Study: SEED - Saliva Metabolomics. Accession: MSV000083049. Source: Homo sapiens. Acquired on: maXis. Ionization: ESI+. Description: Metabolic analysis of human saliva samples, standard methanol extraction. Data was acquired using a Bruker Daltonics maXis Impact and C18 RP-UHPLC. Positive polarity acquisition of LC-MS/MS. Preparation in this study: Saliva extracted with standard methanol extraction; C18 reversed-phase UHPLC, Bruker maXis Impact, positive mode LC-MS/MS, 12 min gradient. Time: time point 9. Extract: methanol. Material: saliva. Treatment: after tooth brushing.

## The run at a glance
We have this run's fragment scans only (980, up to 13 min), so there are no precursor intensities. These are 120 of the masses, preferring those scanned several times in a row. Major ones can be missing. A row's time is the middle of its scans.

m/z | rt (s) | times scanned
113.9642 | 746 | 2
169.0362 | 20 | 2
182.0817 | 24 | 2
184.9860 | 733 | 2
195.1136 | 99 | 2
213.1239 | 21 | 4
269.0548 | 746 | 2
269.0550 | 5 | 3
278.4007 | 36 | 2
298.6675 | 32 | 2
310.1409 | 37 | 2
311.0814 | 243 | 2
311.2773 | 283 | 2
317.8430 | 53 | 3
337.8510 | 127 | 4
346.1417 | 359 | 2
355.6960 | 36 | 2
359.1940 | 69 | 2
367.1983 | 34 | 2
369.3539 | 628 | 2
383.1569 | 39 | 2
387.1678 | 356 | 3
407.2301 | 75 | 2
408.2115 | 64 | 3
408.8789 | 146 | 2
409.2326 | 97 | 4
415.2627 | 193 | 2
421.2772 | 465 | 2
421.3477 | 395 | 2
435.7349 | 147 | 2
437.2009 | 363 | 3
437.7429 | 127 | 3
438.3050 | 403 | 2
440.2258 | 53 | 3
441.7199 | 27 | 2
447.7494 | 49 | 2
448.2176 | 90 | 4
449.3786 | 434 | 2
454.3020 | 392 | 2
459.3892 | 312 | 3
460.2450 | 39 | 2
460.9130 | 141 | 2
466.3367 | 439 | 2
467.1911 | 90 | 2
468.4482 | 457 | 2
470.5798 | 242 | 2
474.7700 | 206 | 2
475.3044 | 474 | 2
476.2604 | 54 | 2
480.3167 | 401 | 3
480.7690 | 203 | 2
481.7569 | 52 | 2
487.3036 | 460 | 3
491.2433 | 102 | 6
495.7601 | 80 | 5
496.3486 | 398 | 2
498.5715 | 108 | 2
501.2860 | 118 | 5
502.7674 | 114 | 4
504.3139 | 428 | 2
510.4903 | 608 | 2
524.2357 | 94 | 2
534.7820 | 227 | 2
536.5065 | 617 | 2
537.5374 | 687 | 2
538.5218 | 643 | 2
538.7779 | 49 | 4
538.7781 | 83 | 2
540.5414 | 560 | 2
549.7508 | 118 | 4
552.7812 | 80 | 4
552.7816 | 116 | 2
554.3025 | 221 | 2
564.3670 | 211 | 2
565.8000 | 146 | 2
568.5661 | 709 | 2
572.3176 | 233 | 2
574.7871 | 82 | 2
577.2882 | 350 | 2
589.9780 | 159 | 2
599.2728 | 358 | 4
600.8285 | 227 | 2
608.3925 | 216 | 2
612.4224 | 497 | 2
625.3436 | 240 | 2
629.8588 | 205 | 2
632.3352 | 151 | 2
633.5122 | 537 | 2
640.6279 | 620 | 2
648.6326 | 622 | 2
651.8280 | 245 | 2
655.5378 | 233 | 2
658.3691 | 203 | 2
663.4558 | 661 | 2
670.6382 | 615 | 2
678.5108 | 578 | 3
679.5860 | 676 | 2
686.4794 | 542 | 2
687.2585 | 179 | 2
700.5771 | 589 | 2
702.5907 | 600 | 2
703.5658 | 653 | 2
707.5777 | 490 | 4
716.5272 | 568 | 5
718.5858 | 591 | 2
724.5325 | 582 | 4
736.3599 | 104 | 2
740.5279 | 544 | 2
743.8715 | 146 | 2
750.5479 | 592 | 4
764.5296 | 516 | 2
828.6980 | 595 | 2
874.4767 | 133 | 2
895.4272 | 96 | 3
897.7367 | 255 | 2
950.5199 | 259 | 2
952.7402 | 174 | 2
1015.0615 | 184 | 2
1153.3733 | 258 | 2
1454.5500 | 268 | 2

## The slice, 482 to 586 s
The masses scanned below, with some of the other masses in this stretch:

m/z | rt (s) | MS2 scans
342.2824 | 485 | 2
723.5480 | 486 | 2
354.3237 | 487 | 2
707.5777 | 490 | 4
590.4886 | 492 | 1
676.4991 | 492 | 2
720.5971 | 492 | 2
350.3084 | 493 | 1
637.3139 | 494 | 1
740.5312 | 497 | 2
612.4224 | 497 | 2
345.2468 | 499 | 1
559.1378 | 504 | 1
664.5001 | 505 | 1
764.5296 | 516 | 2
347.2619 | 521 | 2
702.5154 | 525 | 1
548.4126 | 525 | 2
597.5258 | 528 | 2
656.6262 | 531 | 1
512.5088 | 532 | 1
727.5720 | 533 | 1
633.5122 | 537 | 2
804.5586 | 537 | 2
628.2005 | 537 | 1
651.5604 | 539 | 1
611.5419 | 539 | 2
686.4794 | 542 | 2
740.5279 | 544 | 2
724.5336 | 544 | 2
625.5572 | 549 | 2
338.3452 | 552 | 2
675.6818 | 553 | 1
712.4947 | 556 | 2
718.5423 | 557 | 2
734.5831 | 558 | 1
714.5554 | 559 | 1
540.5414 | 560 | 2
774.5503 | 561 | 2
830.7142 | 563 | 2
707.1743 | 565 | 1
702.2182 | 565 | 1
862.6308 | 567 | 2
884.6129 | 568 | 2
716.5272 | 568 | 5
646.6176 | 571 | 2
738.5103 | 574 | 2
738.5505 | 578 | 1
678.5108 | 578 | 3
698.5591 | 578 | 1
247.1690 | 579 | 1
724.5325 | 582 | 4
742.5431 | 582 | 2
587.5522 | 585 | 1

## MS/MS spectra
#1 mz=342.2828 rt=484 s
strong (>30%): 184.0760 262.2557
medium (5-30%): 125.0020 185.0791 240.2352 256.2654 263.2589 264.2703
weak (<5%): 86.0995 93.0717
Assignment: Candidate ion formulas, none certain: C23H36NO+ 0.45; C20H40NOS+ 0.14.

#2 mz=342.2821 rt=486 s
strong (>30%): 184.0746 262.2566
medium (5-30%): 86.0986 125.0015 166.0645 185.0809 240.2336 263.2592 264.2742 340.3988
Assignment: Candidate ion formulas, none certain: C23H36NO+ 0.66. Top candidate: [M+H]+ of C23H35NO. Under C23H36NO+: peaks explained: 262.2566 C18H32N+, 240.2336 C15H30NO+, 86.0986 C5H12N+.

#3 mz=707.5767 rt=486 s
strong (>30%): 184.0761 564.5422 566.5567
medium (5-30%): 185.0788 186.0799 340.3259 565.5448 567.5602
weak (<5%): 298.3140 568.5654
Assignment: Ion formula probably C38H80N2O7P+. Estimated probability 0.60.
Assigned peaks:
  298.3140 = C19H40NO+
  340.3259 = C21H42NO2+
  566.5567 = C36H72NO3+ (loss of C2H8NO4P)

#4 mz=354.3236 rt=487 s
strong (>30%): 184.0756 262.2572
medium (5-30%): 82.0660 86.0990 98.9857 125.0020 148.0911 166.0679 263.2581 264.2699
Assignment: Losses from the precursor: C3H9NO2 to 263.2581. Fragments with one fitting formula: 82.0660 C5H8N+.

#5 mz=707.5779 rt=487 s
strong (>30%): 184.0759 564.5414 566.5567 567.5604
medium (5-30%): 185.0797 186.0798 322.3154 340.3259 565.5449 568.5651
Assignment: Ion formula probably C38H80N2O7P+. This scan alone may not settle the call. Estimated probability 0.70.
Assigned peaks:
  322.3154 = C21H40NO+
  340.3259 = C21H42NO2+
  564.5414 = C36H70NO3+
  566.5567 = C36H72NO3+ (loss of C2H8NO4P)

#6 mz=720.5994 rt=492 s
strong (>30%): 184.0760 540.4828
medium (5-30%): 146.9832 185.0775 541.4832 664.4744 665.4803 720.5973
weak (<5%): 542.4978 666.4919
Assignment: Likely formula C40H82NO7P ([M+H]+, ion C40H83NO7P+). This scan alone may not settle the call. Estimated probability 0.81.
Assigned peaks:
  146.9832 = C4H4O4P+
  720.5973 = C40H83NO7P+ precursor

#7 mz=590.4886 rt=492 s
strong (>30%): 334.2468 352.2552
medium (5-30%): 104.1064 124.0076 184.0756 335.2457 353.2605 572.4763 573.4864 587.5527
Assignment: Likely formula C33H67NO5S ([M+H]+, ion C33H68NO5S+).

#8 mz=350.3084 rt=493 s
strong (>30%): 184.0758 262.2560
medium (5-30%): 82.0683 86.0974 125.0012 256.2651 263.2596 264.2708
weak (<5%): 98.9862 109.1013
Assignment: Candidate ion formulas, none certain: C22H40NO2+ 0.63. Top candidate: [M+H]+ of C22H39NO2. Under C22H40NO2+: fragments: 264.2708 C18H34N+, 262.2560 C18H32N+, 256.2651 C16H34NO+, 109.1013 C8H13+, 86.0974 C5H12N+.

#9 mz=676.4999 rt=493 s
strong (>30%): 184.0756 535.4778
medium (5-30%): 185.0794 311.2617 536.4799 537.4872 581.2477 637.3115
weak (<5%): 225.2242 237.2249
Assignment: Ion formula probably C36H71NO8P+. This scan alone may not settle the call. Estimated probability 0.70.
Assigned peaks:
  225.2242 = C15H29O+
  237.2249 = C16H29O+
  311.2617 = C19H35O3+
  535.4778 = C34H63O4+ (loss of C2H8NO4P)

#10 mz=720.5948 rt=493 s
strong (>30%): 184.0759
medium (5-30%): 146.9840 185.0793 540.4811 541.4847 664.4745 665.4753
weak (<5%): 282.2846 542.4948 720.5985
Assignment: Likely formula C40H82NO7P ([M+H]+, ion C40H83NO7P+). Estimated probability 0.85. Likely class: Glycerophospholipids. This scan alone may not settle the call.
Assigned peaks:
  146.9840 = C4H4O4P+
  720.5985 = C40H83NO7P+ precursor

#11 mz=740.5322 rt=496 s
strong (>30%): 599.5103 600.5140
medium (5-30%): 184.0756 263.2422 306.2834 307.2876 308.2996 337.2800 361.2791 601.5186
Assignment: Ion formula C41H75NO8P+; adduct and structure open. Estimated probability 0.94. Likely class: Glycerophospholipids. This scan alone may not settle the call.
Assigned peaks:
  306.2834 = C20H36NO+
  308.2996 = C20H38NO+
  599.5103 = C39H67O4+ (loss of C2H8NO4P)

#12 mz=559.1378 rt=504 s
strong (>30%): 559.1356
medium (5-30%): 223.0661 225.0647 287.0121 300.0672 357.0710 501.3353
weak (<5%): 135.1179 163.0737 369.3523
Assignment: Reads as siloxane background ion. This scan alone may not settle the call. Estimated probability 0.88.

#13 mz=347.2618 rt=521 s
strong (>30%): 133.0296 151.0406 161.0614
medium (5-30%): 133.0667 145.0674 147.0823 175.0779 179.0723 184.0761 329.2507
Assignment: Tentatively Ginkgolic acid, CCCCCCC=CCCCCCCCc1cccc(O)c1C(=O)O or a related isomer (C22H34O3, [M+H]+). Estimated probability 0.62. Likely class: Benzene and substituted derivatives.
Assigned peaks:
  133.0296 = C8H5O2+
  133.0667 = C9H9O+
  147.0823 = C10H11O+
  151.0406 = C8H7O3+ (loss of C14H28)
  161.0614 = C10H9O2+ (loss of C12H26O)
  175.0779 = C11H11O2+ (loss of C11H24O)
  179.0723 = C10H11O3+ (loss of C12H24)
  329.2507 = C22H33O2+ (loss of H2O)

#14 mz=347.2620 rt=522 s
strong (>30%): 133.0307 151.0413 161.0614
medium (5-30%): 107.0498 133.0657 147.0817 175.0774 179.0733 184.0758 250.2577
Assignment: Tentatively Ginkgolic acid, CCCCCCC=CCCCCCCCc1cccc(O)c1C(=O)O or a related isomer (C22H34O3, [M+H]+). Estimated probability 0.62. Likely class: Benzene and substituted derivatives.
Assigned peaks:
  107.0498 = C7H7O+
  133.0307 = C8H5O2+
  133.0657 = C9H9O+
  147.0817 = C10H11O+
  151.0413 = C8H7O3+ (loss of C14H28)
  161.0614 = C10H9O2+ (loss of C12H26O)
  175.0774 = C11H11O2+ (loss of C11H24O)

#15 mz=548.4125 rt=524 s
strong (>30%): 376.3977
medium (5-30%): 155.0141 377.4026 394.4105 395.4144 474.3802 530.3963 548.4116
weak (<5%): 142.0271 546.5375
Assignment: Likely the lipid LPE O-24:2 (C29H58NO6P, [M+H]+). Estimated probability 0.82.
Assigned peaks:
  142.0271 = C2H9NO4P+
  376.3977 = C26H50N+ (loss of C3H9O6P)
  394.4105 = C26H52NO+ (loss of C3H7O5P)
  530.3963 = C29H57NO5P+ (loss of H2O)
  548.4116 = C29H59NO6P+ precursor

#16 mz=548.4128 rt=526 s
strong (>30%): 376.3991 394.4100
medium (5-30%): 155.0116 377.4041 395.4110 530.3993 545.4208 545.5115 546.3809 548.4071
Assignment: Likely the lipid LPE O-24:2 (C29H58NO6P, [M+H]+). Estimated probability 0.80.
Assigned peaks:
  155.0116 = C3H8O5P+
  376.3991 = C26H50N+ (loss of C3H9O6P)
  394.4100 = C26H52NO+ (loss of C3H7O5P)
  530.3993 = C29H57NO5P+ (loss of H2O)
  548.4071 = C29H59NO6P+ precursor

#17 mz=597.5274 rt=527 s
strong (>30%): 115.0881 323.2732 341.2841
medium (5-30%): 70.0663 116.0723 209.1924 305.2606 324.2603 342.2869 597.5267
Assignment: Ion formula probably C35H69N2O5+. This scan alone may not settle the call. Estimated probability 0.61.
Assigned peaks:
  70.0663 = C4H8N+
  115.0881 = C5H11N2O+
  116.0723 = C5H10NO2+
  209.1924 = C14H25O+
  305.2606 = C19H33N2O+
  341.2841 = C19H37N2O3+
  597.5267 = C35H69N2O5+ precursor

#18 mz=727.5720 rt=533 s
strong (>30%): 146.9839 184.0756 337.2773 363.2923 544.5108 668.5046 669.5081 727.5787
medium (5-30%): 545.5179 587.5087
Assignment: Ion formula probably C39H81N2NaO6P+. This scan alone may not settle the call. Estimated probability 0.84.
Assigned peaks:
  668.5046 = C36H72NNaO6P+ (loss of C3H9N)
  727.5787 = C39H81N2NaO6P+ precursor

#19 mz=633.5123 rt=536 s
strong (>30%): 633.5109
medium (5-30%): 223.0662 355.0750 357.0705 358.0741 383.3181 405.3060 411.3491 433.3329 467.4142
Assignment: Ion formula C37H70NaO6+; adduct and structure open. This scan alone may not settle the call.

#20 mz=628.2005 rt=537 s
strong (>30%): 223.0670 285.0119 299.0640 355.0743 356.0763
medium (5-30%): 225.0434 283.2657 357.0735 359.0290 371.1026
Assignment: Reads as siloxane background ion. Estimated probability 0.95.

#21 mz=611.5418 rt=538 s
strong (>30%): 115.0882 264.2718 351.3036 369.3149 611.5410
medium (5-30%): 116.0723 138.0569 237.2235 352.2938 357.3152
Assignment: Ion formula probably C36H71N2O5+. Estimated probability 0.69.
Assigned peaks:
  115.0882 = C5H11N2O+
  116.0723 = C5H10NO2+
  138.0569 = C7H8NO2+
  237.2235 = C16H29O+
  264.2718 = C18H34N+
  351.3036 = C21H39N2O2+
  357.3152 = C20H41N2O3+
  369.3149 = C21H41N2O3+
  611.5410 = C36H71N2O5+ precursor
Ranked candidates for C36H70N2O5 [M+H]+:
  0.08 CCCCCCCCCCCCCC(CC(=O)NC(CCCN)C(=O)O)OC(=O)CCCCCCCCCCCC(C)C (in silico)
  0.06 CC(C)CCCCCCCCCCCC(=O)OC(CCCCCCCCCCC(C)C)CC(=O)NC(CCCN)C(=O)O (in silico)
  0.86 none of these

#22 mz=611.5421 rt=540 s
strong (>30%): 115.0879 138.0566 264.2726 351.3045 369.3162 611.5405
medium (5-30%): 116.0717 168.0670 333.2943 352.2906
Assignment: Ion formula probably C36H71N2O5+. Estimated probability 0.69.
Assigned peaks:
  115.0879 = C5H11N2O+
  116.0717 = C5H10NO2+
  138.0566 = C7H8NO2+
  168.0670 = C8H10NO3+
  264.2726 = C18H34N+
  333.2943 = C21H37N2O+
  351.3045 = C21H39N2O2+
  369.3162 = C21H41N2O3+
  611.5405 = C36H71N2O5+ precursor
Ranked candidates for C36H70N2O5 [M+H]+:
  0.08 CCCCCCCCCCCCCC(CC(=O)NC(CCCN)C(=O)O)OC(=O)CCCCCCCCCCCC(C)C (in silico)
  0.06 CC(C)CCCCCCCCCCCC(=O)OC(CCCCCCCCCCC(C)C)CC(=O)NC(CCCN)C(=O)O (in silico)
  0.86 none of these

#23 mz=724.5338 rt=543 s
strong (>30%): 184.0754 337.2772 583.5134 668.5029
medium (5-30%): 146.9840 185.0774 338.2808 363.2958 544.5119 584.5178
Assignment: Ion formula probably C41H75NO7P+. This scan alone may not settle the call. Estimated probability 0.75.
Assigned peaks:
  146.9840 = C4H4O4P+
  337.2772 = C21H37O3+
  544.5119 = C36H66NO2+ (loss of C5H9O5P)
  583.5134 = C39H67O3+ (loss of C2H8NO4P)
  668.5029 = C38H71NO6P+ (loss of C3H4O)

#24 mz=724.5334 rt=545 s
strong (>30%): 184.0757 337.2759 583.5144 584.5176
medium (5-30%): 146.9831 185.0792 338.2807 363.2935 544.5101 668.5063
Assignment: Ion formula probably C41H75NO7P+. Estimated probability 0.76. Likely class: Glycerophospholipids.
Assigned peaks:
  337.2759 = C21H37O3+
  363.2935 = C23H39O3+
  544.5101 = C36H66NO2+ (loss of C5H9O5P)
  583.5144 = C39H67O3+ (loss of C2H8NO4P)
  584.5176 = C35H71NO3P+ (loss of C6H4O4)
  668.5063 = C38H71NO6P+ (loss of C3H4O)

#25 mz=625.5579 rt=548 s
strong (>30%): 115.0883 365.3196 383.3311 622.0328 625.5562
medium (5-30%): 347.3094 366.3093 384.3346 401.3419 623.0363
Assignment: Likely formula C37H72N2O5 ([M+H]+, ion C37H73N2O5+). Estimated probability 0.99. Likely class: Carboxylic acids and derivatives.
Assigned peaks:
  115.0883 = C5H11N2O+
  365.3196 = C22H41N2O2+
  383.3311 = C22H43N2O3+
  401.3419 = C22H45N2O4+
  625.5562 = C37H73N2O5+ precursor
Ranked candidates for C37H72N2O5 [M+H]+:
  0.15 Ornithine-containing lipid, CC(C)CCCCCCCCCCCC(=O)OC(CCCCCCCCCCCC(C)C)CC(=O)NC(CCCN)C(=O)O
  0.03 CCCCCCCCCCCCCCC(CC(=O)NC(CCCN)C(=O)O)OC(=O)CCCCCCCCCCCC(C)C (in silico)
  0.82 none of these

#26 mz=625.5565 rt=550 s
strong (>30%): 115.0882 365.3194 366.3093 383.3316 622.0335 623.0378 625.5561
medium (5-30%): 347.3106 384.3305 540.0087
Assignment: Ion formula C37H73N2O5+; adduct and structure open. Estimated probability 1.00. Likely class: Carboxylic acids and derivatives.
Assigned peaks:
  115.0882 = C5H11N2O+
  365.3194 = C22H41N2O2+
  383.3316 = C22H43N2O3+
  625.5561 = C37H73N2O5+ precursor

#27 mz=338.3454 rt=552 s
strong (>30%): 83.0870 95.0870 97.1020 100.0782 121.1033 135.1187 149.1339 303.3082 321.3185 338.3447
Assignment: A weak lead: FA 22:1 amide, C22H43NO, [M+H]+. Estimated probability 0.98.
Assigned peaks:
  83.0870 = C6H11+
  95.0870 = C7H11+
  97.1020 = C7H13+
  121.1033 = C9H13+
  135.1187 = C10H15+
  149.1339 = C11H17+
  303.3082 = C22H39+ (loss of H2O + NH3)
  321.3185 = C22H41O+ (loss of NH3)
  338.3447 = C22H44NO+ precursor

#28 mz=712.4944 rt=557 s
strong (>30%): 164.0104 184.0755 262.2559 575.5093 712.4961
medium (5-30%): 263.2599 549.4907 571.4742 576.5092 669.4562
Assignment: Ion formula probably C39H71NO8P+. Estimated probability 0.76. Likely class: Glycerophospholipids.
Assigned peaks:
  164.0104 = C4H7NO4P+
  262.2559 = C18H32N+
  549.4907 = C35H65O4+ (loss of C4H6NO4P)
  571.4742 = C37H63O4+ (loss of C2H8NO4P)
  575.5093 = C37H67O4+ (loss of C2H4NO4P)
  669.4562 = C37H66O8P+ (loss of C2H5N)
  712.4961 = C39H71NO8P+ precursor

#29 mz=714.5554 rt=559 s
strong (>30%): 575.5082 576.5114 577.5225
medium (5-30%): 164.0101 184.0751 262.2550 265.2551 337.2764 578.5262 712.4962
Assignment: Likely formula C40H75NO9 ([M+H]+, ion C40H76NO9+). Estimated probability 0.84. Likely class: Sphingolipids. This scan alone may not settle the call.
Assigned peaks:
  184.0751 = C12H10NO+
  262.2550 = C18H32N+
  265.2551 = C18H33O+
  337.2764 = C21H37O3+
  575.5082 = C37H67O4+ (loss of C3H9NO5)
  577.5225 = C37H69O4+ (loss of C3H7NO5)

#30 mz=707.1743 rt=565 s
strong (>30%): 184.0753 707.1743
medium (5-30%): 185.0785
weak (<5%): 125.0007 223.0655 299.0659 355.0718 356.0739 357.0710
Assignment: Reads as siloxane background ion. This scan alone may not settle the call. Estimated probability 0.93.

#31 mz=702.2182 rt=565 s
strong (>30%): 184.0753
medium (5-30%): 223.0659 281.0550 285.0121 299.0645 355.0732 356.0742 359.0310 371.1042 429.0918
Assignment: Reads as siloxane background ion. Estimated probability 0.95.

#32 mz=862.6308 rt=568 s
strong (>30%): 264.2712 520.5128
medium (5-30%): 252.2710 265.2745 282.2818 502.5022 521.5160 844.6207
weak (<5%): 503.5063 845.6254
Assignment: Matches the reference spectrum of Hex2Cer 18:1;O2/16:0: C46H87NO13, ion [M+H]+. Double-bond positions are not determined. Belongs to dihexosylceramide.
Assigned peaks:
  252.2710 = C17H34N+
  264.2712 = C18H34N+
  282.2818 = C18H36NO+
  502.5022 = C34H64NO+
  520.5128 = C34H66NO2+
  844.6207 = C46H86NO12+ (loss of H2O)

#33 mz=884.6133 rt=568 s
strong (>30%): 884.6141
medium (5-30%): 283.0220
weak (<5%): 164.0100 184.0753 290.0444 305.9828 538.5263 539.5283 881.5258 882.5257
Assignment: Appears at about the same time as scan 32, and together they fit one molecule, C46H87NO13, as [M+H]+ there and [M+Na]+ here. From this scan alone: Ion formula probably C48H87NO11P+. This scan alone may not settle the call. Estimated probability 0.73.
Assigned peaks:
  164.0100 = C4H7NO4P+
  283.0220 = C8H12O9P+
  884.6141 = C48H87NO11P+ precursor

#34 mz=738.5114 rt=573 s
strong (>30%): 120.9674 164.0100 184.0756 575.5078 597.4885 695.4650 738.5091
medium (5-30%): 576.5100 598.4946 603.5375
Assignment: Ion formula probably C39H74NNaO8P+. This scan alone may not settle the call. Estimated probability 0.71.
Assigned peaks:
  120.9674 = C2H2O4P+
  597.4885 = C37H66NaO4+ (loss of C2H8NO4P)
  603.5375 = C37H72NaO4+ (loss of C2H2NO4P)
  695.4650 = C37H69NaO8P+ (loss of C2H5N)
  738.5091 = C39H74NNaO8P+ precursor

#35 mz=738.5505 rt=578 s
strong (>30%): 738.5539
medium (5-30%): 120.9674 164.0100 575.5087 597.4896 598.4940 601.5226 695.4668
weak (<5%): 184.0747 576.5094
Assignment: Likely formula C42H76NO7P ([M+H]+, ion C42H77NO7P+). Estimated probability 0.84. Likely class: Glycerophospholipids. This scan alone may not settle the call.
Assigned peaks:
  120.9674 = C2H2O4P+
  164.0100 = C4H7NO4P+
  575.5087 = C37H67O4+ (loss of C5H10NO3P)
  601.5226 = C39H69O4+ (loss of C3H8NO3P)
  738.5539 = C42H77NO7P+ precursor

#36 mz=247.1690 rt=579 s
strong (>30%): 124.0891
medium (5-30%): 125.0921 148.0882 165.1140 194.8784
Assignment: Ion formula probably C12H19N6+. Estimated probability 0.74.
Assigned peaks:
  124.0891 = C6H10N3+ (loss of C6H9N3)
  148.0882 = C8H10N3+ (loss of C4H9N3)
  165.1140 = C8H13N4+ (loss of C4H6N2)

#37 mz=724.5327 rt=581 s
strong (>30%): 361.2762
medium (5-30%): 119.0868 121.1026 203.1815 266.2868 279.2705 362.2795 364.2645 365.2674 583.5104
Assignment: A weak lead: PE O-36:5, C41H74NO7P, [M+H]+. Estimated probability 0.55.
Assigned peaks:
  119.0868 = C9H11+
  121.1026 = C9H13+
  203.1815 = C15H23+
  266.2868 = C18H36N+
  279.2705 = C19H35O+
  361.2762 = C23H37O3+
  583.5104 = C39H67O3+ (loss of C2H8NO4P)

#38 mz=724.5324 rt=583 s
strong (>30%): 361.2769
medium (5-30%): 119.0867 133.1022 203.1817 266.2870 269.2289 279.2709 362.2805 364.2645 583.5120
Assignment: A weak lead: PE O-36:5, C41H74NO7P, [M+H]+. Estimated probability 0.55.
Assigned peaks:
  119.0867 = C9H11+
  133.1022 = C10H13+
  203.1817 = C15H23+
  266.2870 = C18H36N+
  269.2289 = C20H29+
  279.2709 = C19H35O+
  361.2769 = C23H37O3+
  583.5120 = C39H67O3+ (loss of C2H8NO4P)

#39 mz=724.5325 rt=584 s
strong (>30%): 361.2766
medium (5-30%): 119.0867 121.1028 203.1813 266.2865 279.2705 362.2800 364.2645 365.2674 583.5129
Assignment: A weak lead: PE O-36:5, C41H74NO7P, [M+H]+. Estimated probability 0.55.
Assigned peaks:
  119.0867 = C9H11+
  121.1028 = C9H13+
  203.1813 = C15H23+
  266.2865 = C18H36N+
  279.2705 = C19H35O+
  361.2766 = C23H37O3+
  583.5129 = C39H67O3+ (loss of C2H8NO4P)

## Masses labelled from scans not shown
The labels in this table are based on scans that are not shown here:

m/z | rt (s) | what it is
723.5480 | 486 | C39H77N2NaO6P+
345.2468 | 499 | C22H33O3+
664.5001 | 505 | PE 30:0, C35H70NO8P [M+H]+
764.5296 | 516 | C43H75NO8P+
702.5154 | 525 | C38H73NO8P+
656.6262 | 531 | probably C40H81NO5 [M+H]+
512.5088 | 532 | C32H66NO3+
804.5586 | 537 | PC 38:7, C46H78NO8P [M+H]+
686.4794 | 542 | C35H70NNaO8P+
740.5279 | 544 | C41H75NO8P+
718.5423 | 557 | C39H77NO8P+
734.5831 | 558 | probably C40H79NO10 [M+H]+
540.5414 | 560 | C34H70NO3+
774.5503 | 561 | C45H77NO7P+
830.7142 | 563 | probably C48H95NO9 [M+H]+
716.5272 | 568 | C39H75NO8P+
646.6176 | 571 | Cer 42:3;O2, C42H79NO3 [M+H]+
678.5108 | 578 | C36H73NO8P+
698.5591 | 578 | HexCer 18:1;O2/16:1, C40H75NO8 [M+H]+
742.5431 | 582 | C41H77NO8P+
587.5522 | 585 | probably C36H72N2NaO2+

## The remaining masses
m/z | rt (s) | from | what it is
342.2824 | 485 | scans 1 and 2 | not assigned
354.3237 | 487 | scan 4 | not assigned
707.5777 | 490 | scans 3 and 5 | tentatively C38H80N2O7P+
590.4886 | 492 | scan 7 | probably C33H67NO5S [M+H]+
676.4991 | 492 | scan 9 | tentatively C36H71NO8P+
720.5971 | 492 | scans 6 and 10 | probably C40H82NO7P [M+H]+
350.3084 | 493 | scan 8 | not assigned
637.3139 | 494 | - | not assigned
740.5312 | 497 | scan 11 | probably C41H75NO8P+
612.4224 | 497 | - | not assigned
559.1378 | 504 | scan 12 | probably a siloxane background ion
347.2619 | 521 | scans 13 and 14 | tentatively Ginkgolic acid or an isomer, C22H34O3 [M+H]+
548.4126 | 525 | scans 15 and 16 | likely LPE O-24:2, C29H58NO6P [M+H]+
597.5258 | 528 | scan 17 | tentatively C35H69N2O5+
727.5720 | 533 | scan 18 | tentatively C39H81N2NaO6P+
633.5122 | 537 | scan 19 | probably C37H70NaO6+
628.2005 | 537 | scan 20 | probably a siloxane background ion
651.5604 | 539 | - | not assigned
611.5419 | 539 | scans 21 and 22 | tentatively C36H71N2O5+
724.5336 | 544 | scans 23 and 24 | tentatively C41H75NO7P+
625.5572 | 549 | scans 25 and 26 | probably C37H72N2O5 [M+H]+
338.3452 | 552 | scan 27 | tentatively FA 22:1 amide, C22H43NO [M+H]+, usually a lab contaminant
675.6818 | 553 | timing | probably [2M+H]+ of the molecule that gives 338.3452 (tentatively FA 22:1 amide), usually a lab contaminant
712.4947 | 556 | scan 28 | tentatively C39H71NO8P+
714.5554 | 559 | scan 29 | probably C40H75NO9 [M+H]+
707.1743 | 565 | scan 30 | probably a siloxane background ion
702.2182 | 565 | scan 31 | probably a siloxane background ion
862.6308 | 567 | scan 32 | putatively Hex2Cer 18:1;O2/16:0, C46H87NO13 [M+H]+
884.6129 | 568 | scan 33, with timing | tentatively C48H87NO11P+, though it may just be [M+Na]+ of the molecule that gives 862.6308 (putatively Hex2Cer 18:1;O2/16:0)
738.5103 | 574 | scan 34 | tentatively C39H74NNaO8P+
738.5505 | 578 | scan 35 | probably C42H76NO7P [M+H]+
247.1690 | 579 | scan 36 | tentatively C12H19N6+
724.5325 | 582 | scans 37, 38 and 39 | tentatively PE O-36:5, C41H74NO7P [M+H]+

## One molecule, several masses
- At 552 s, 2 masses probably come from one molecule, tentatively FA 22:1 amide (C22H43NO), usually a lab contaminant: 338.3452 [M+H]+ and 675.6818 [2M+H]+.